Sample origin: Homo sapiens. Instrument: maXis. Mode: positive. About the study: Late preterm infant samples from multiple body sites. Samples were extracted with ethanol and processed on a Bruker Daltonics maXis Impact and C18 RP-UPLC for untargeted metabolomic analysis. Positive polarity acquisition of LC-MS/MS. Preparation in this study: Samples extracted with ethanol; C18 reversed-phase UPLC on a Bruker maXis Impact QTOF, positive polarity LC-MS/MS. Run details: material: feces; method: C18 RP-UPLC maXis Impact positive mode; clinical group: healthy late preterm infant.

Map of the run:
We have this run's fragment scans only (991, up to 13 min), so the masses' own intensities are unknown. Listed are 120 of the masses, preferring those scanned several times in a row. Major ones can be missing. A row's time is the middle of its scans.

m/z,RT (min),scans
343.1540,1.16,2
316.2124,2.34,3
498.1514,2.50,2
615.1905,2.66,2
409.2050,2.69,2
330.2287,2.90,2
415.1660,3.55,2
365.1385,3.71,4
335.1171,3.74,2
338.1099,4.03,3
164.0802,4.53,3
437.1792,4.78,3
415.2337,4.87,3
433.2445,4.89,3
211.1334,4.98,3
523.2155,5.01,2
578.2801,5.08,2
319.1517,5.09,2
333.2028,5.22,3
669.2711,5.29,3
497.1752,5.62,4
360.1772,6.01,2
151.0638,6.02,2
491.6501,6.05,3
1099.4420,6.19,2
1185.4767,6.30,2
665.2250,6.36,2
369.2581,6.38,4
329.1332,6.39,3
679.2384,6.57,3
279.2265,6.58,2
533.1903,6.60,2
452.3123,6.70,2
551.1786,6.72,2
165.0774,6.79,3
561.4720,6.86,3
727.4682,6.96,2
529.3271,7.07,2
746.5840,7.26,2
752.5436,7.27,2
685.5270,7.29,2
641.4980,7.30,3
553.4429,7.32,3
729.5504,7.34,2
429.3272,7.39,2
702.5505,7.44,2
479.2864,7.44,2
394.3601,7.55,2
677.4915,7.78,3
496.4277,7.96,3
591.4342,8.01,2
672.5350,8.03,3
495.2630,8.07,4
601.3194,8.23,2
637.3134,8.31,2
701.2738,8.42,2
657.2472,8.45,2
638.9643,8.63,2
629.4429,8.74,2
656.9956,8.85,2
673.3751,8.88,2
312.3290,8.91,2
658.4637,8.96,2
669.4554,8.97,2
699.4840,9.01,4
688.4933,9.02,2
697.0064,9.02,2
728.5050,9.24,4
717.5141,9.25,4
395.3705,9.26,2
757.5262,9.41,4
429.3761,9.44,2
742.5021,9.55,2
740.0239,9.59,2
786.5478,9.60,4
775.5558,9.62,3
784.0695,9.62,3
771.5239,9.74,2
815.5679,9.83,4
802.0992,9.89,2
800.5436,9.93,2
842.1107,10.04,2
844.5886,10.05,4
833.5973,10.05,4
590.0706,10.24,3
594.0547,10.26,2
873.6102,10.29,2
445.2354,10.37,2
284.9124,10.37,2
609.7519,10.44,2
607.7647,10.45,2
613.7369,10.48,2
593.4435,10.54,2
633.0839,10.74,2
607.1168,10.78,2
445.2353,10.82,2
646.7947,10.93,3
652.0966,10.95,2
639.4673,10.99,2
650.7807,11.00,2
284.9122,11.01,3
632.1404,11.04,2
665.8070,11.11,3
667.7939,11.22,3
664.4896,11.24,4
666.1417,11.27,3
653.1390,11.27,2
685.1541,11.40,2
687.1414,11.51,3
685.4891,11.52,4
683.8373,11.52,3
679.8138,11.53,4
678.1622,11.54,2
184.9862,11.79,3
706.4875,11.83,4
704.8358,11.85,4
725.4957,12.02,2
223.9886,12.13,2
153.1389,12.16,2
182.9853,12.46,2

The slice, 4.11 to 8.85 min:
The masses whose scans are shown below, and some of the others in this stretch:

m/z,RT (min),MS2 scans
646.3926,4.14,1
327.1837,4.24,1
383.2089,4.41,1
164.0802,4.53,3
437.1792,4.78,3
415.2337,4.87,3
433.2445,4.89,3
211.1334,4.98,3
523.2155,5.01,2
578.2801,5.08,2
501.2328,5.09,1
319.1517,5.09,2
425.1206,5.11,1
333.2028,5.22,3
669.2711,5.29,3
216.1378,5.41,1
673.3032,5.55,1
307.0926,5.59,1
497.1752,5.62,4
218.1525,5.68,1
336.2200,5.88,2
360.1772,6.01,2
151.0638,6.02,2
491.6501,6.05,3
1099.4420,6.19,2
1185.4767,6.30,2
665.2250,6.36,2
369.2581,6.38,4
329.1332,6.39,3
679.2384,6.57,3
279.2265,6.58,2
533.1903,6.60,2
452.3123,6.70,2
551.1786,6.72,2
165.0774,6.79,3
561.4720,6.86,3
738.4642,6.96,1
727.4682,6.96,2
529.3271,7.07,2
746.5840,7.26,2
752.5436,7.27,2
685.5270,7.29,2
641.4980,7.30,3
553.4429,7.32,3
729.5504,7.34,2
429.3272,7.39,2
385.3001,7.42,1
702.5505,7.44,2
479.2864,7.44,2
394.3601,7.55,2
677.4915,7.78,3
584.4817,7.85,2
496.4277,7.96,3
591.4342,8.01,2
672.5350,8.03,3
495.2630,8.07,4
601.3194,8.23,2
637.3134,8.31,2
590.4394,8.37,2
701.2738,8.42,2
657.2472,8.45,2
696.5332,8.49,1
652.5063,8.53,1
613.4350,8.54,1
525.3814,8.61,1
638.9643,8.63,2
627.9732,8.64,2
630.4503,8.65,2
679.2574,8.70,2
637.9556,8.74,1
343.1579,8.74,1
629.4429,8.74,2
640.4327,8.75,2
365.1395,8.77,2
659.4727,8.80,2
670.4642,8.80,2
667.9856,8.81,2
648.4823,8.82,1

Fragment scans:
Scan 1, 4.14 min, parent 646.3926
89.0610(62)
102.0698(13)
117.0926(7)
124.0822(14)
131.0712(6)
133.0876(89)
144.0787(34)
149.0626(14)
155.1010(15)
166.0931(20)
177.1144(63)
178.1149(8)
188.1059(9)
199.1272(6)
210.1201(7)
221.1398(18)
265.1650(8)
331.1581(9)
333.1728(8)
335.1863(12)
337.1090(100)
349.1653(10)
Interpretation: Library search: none. No confident formula. By mass alone: 117.0926 C6H13O2+, 89.0610 C4H9O2+.

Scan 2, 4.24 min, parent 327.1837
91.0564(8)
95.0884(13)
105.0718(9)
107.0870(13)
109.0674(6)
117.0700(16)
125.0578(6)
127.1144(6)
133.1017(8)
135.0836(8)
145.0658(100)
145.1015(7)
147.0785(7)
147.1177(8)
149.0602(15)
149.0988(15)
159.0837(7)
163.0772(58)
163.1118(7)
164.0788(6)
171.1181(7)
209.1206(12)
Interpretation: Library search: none. Candidate ion formulas, none certain: C16H28N2O3P+ 0.25. By mass alone: 171.1181 C13H15+, 147.1177 C11H15+, 133.1017 C10H13+, 107.0870 C8H11+, 105.0718 C8H9+.

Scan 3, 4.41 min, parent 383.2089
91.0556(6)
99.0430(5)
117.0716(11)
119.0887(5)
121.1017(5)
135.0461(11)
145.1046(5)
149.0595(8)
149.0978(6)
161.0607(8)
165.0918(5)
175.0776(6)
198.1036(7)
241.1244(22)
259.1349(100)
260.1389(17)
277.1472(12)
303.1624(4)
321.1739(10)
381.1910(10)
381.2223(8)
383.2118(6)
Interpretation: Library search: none. No confident formula. By mass alone: 149.0978 C10H13O+, 121.1017 C9H13+, 117.0716 C9H9+, 91.0556 C7H7+.

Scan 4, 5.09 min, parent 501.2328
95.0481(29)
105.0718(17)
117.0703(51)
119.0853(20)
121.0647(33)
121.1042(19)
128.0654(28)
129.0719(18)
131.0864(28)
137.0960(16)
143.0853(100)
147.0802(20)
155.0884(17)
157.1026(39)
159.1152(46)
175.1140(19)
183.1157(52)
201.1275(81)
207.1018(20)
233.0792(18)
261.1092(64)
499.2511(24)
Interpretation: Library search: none. No confident formula. By mass alone: 157.1026 C12H13+, 131.0864 C10H11+, 129.0719 C10H9+, 117.0703 C9H9+, 105.0718 C8H9+.

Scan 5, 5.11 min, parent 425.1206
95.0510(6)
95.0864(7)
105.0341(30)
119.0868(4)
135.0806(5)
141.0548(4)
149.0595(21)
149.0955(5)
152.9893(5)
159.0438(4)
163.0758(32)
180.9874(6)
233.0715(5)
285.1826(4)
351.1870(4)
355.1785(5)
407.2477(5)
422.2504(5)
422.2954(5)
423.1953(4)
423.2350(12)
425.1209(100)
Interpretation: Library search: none. Candidate ion formulas, none certain: C18H21N2O10+ 0.26; C22H22ClN4OS+ 0.19. By mass alone: 119.0868 C9H11+, 95.0864 C7H11+, 95.0510 C6H7O+.

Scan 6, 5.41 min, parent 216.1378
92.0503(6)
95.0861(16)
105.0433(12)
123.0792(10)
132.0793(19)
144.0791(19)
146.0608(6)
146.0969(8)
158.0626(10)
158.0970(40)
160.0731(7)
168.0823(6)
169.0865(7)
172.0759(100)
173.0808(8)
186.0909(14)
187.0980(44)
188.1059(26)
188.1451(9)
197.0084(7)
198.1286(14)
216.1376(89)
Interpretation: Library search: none. No confident formula. Losses from the precursor: H2O to 198.1286. By mass alone: 95.0861 C7H11+, 92.0503 C6H6N+.

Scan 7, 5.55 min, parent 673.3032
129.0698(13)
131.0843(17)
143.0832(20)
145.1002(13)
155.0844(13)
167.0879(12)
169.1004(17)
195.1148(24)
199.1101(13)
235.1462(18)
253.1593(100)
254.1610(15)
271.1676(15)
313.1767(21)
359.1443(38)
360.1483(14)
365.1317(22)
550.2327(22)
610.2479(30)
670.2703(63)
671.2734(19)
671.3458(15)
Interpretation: Ion formula probably C32H49O15+. Another ion of the same compound would help confirm this.

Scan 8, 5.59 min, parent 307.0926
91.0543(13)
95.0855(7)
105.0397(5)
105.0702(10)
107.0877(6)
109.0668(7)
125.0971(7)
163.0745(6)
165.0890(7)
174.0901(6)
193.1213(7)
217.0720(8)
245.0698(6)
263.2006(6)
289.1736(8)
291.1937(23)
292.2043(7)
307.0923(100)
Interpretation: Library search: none. No confident formula. By mass alone: 109.0668 C7H9O+, 105.0702 C8H9+.

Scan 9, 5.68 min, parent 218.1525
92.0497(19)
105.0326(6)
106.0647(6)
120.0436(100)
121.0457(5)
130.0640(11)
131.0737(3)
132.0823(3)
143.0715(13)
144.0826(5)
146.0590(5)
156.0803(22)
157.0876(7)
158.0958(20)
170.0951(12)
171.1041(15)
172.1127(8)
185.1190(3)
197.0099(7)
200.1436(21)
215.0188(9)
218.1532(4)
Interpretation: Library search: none. Candidate ion formulas, none certain: C12H21NNaO+ 0.10. Losses from the precursor: H2O to 200.1436. By mass alone: 144.0826 C10H10N+.

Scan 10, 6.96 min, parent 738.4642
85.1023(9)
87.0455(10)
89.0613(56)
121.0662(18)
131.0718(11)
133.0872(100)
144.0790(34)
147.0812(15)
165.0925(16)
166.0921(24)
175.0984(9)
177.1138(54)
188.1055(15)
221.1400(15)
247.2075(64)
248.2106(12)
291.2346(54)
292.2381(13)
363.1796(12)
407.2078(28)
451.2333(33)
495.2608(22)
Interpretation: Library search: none. No confident formula. By mass alone: 89.0613 C4H9O2+, 87.0455 C4H7O2+, 85.1023 C6H13+.

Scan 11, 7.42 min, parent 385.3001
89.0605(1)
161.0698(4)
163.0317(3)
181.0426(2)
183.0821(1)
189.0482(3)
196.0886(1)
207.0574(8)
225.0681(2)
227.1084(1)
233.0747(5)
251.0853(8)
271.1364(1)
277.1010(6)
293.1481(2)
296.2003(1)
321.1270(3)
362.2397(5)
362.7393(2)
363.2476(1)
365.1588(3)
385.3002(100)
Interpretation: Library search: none. No confident formula. By mass alone: 89.0605 C4H9O2+.

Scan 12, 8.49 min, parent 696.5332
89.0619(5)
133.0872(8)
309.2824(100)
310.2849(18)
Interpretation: Tentatively CCCCCCCCC=CCCCCCCCC(=O)OCCOCCOCCOCCOCCOCCOCCOCCOCCO or a related isomer (C36H70O11, [M+NH4]+). Confidence 0.56.

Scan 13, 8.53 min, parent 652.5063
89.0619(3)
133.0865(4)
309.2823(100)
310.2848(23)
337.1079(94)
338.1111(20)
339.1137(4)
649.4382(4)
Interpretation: Tentatively CCCCCCCCC=CCCCCCCCC(=O)OCCOCCOCCOCCOCCOCCOCCOCCO or a related isomer (C34H66O10, [M+NH4]+).

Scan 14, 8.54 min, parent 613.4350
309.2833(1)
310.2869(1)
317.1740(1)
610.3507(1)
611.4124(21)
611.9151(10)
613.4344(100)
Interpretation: Ion formula probably C32H62NaO9+. Another ion of the same compound would help confirm this.

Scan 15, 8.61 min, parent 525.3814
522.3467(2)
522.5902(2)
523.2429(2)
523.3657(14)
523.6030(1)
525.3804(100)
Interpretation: Ion formula probably C28H54NaO7+. This scan alone may not settle the call.

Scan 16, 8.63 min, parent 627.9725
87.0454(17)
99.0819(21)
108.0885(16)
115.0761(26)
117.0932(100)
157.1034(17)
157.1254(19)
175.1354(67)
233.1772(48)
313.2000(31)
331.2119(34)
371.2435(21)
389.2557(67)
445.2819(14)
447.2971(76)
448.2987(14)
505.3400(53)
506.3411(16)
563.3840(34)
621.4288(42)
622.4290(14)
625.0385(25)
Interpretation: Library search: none. No confident formula. By mass alone: 157.1034 C12H13+, 99.0819 C6H11O+, 87.0454 C4H7O2+.

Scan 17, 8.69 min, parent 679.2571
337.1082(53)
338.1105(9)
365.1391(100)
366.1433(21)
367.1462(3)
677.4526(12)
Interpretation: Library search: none. Candidate ion formulas, none certain: C31H44NaO15+ 0.15; C26H48O18P+ 0.13; C28H43N2O17+ 0.10.

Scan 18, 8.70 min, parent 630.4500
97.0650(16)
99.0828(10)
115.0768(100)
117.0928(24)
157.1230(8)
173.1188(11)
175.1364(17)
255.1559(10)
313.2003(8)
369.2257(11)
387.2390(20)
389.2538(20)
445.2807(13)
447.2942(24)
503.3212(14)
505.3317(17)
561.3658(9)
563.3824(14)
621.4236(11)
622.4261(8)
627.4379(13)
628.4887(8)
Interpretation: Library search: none. No confident formula. By mass alone: 117.0928 C6H13O2+, 115.0768 C6H11O2+.

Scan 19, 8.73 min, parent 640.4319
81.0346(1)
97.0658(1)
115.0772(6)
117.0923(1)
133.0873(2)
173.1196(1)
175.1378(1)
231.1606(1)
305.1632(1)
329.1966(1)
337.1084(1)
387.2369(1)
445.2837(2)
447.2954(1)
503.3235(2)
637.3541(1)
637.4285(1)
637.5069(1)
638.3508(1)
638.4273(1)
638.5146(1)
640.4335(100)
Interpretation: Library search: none. Candidate ion formulas, none certain: C35H63NO7P+ 0.10. By mass alone: 115.0772 C6H11O2+.

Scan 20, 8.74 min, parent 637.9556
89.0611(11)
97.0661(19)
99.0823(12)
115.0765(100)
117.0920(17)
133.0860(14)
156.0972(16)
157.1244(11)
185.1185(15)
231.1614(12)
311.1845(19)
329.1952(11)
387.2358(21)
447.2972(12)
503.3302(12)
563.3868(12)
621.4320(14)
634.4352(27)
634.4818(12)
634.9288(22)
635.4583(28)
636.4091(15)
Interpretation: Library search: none. No confident formula. By mass alone: 157.1244 C9H17O2+, 99.0823 C6H11O+, 97.0661 C6H9O+, 89.0611 C4H9O2+.

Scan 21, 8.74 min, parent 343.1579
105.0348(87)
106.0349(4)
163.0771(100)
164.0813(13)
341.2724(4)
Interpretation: Assigned ions: 163.0771 C10H11O2+, 105.0348 C7H5O+. [M+H]+ of C20H22O5; best candidate, uncertain: Di(propylene glycol) dibenzoate, CC(COCC(C)OC(=O)c1ccccc1)OC(=O)c1ccccc1. Confidence 0.61. Class: Benzene and substituted derivatives.
Structure candidates for C20H22O5 [M+H]+, most likely first: 0.61 Di(propylene glycol) dibenzoate, CC(COCC(C)OC(=O)c1ccccc1)OC(=O)c1ccccc1; 0.11 2-(2-benzoyloxypropoxy)propyl benzoate, CC(COC(=O)c1ccccc1)OCC(C)OC(=O)c1ccccc1; 0.10 3-(3-benzoyloxypropoxy)propyl benzoate, O=C(OCCCOCCCOC(=O)c1ccccc1)c1ccccc1; 0.09 2-(1-benzoyloxypropan-2-yloxy)propyl benzoate, CC(COC(=O)c1ccccc1)OC(C)COC(=O)c1ccccc1; 0.09 none of these

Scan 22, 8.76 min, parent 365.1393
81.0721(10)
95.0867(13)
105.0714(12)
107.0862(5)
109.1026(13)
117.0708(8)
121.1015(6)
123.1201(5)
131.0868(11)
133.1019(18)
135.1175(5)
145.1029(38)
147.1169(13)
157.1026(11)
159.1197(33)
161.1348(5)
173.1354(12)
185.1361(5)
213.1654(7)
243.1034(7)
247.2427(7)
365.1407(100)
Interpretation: Elutes with scan 21, and the two masses fit one molecule, C20H22O5, as [M+H]+ there and [M+Na]+ here. [M+Na]+ of C20H22O5; best candidate, uncertain: Di(propylene glycol) dibenzoate, CC(COCC(C)OC(=O)c1ccccc1)OC(=O)c1ccccc1. Confidence 0.54. Class: Benzene and substituted derivatives. Another ion of the same compound would help confirm this.

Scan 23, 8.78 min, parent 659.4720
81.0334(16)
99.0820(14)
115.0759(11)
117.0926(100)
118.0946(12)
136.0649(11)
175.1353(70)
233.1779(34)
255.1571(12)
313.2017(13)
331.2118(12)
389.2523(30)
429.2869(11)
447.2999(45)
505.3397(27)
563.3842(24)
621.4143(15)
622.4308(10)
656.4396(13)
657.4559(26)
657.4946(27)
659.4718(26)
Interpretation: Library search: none. No confident formula. By mass alone: 117.0926 C6H13O2+, 99.0820 C6H11O+.

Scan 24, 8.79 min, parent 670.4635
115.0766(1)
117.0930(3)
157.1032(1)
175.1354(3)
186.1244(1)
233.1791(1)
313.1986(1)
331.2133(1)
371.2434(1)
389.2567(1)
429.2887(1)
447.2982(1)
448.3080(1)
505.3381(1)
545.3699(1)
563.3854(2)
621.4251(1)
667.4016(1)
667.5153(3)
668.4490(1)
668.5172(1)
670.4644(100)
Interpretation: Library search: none. No confident formula. By mass alone: 157.1032 C12H13+, 117.0930 C6H13O2+.

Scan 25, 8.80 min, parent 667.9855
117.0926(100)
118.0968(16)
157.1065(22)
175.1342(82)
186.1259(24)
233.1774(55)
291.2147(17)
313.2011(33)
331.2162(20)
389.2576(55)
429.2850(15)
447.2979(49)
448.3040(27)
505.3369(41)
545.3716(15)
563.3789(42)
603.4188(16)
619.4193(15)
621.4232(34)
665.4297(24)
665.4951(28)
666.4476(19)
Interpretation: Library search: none. No confident formula. By mass alone: 117.0926 C6H13O2+.

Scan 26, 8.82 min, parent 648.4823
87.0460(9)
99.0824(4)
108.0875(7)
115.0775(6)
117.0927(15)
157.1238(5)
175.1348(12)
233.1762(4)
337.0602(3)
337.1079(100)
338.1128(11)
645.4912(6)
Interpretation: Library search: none. No confident formula. By mass alone: 117.0927 C6H13O2+, 87.0460 C4H7O2+.

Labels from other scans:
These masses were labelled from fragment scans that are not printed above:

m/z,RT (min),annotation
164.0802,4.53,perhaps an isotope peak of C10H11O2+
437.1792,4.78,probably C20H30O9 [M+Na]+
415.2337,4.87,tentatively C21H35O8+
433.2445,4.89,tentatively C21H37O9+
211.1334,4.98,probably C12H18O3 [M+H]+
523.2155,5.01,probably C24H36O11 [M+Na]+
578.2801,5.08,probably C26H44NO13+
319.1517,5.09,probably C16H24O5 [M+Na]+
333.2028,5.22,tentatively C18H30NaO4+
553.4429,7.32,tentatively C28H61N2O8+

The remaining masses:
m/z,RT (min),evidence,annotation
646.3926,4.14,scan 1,unknown
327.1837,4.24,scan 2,unknown
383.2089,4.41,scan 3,unknown
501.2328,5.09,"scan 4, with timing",probably [M+H]+ of the molecule that gives 523.2155 (C24H36O11)
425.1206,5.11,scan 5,unknown
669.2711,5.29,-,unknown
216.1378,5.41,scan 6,unknown
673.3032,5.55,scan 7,tentatively C32H49O15+
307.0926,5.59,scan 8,unknown
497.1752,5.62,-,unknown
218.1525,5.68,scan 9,unknown
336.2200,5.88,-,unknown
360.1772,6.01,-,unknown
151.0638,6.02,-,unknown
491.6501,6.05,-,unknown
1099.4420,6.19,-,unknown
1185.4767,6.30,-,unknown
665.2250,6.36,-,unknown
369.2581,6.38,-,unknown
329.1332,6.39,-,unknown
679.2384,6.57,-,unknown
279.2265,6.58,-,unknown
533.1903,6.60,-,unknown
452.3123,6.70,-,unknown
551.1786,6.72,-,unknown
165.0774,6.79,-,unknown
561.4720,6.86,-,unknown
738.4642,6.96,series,"likely an ethoxylated polymer, in a series 44.026 Da apart in neutral mass"
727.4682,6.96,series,"likely an ethoxylated polymer, in a series 44.026 Da apart in neutral mass"
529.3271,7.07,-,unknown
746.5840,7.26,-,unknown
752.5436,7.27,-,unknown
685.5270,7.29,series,"likely an ethoxylated polymer, in a series 44.026 Da apart in neutral mass"
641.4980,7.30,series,"likely an ethoxylated polymer, in a series 44.026 Da apart in neutral mass"
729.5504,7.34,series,"likely an ethoxylated polymer, in a series 44.026 Da apart in neutral mass"
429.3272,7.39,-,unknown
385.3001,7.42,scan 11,unknown
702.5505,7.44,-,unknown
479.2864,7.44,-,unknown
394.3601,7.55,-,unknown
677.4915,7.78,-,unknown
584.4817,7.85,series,"likely an ethoxylated polymer, in a series 44.026 Da apart in neutral mass"
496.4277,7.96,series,"likely an ethoxylated polymer, in a series 44.026 Da apart in neutral mass"
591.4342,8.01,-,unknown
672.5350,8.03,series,"likely an ethoxylated polymer, in a series 44.026 Da apart in neutral mass"
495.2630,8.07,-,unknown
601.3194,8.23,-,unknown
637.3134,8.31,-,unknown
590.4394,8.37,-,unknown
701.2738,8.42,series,"likely an ethoxylated polymer, in a series 44.026 Da apart in neutral mass"
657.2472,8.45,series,"likely an ethoxylated polymer, in a series 44.026 Da apart in neutral mass"
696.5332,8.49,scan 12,"tentatively CCCCCCCCC=CCCCCCCCC(=O)OCCOCCOCCOCCOCCOCCOCCOCCOCCO or an isomer, C36H70O11 [M+NH4]+, usually a lab contaminant"
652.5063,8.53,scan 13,"tentatively CCCCCCCCC=CCCCCCCCC(=O)OCCOCCOCCOCCOCCOCCOCCOCCO or an isomer, C34H66O10 [M+NH4]+, usually a lab contaminant"
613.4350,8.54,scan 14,tentatively C32H62NaO9+
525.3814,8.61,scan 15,tentatively C28H54NaO7+
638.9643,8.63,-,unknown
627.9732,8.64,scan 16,unknown
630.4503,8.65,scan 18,unknown
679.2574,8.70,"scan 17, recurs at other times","unknown (perhaps background, or a peak's tail)"
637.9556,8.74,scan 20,unknown
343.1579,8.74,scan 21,"tentatively Di(propylene glycol) dibenzoate, C20H22O5 [M+H]+, usually a lab contaminant"
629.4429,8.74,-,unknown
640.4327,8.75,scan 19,unknown
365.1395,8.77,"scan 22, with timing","probably [M+Na]+ of the molecule that gives 343.1579 (tentatively Di(propylene glycol) dibenzoate), usually a lab contaminant"
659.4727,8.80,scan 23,unknown
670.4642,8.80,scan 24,unknown
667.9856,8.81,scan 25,unknown
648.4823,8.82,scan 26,unknown

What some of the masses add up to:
- At 5.01 min, 2 masses probably come from one molecule, C24H36O11: 523.2155 [M+Na]+ and 501.2328 [M+H]+.
- At 8.74 min, 2 masses probably come from one molecule, tentatively Di(propylene glycol) dibenzoate (C20H22O5), usually a lab contaminant: 343.1579 [M+H]+ and 365.1395 [M+Na]+.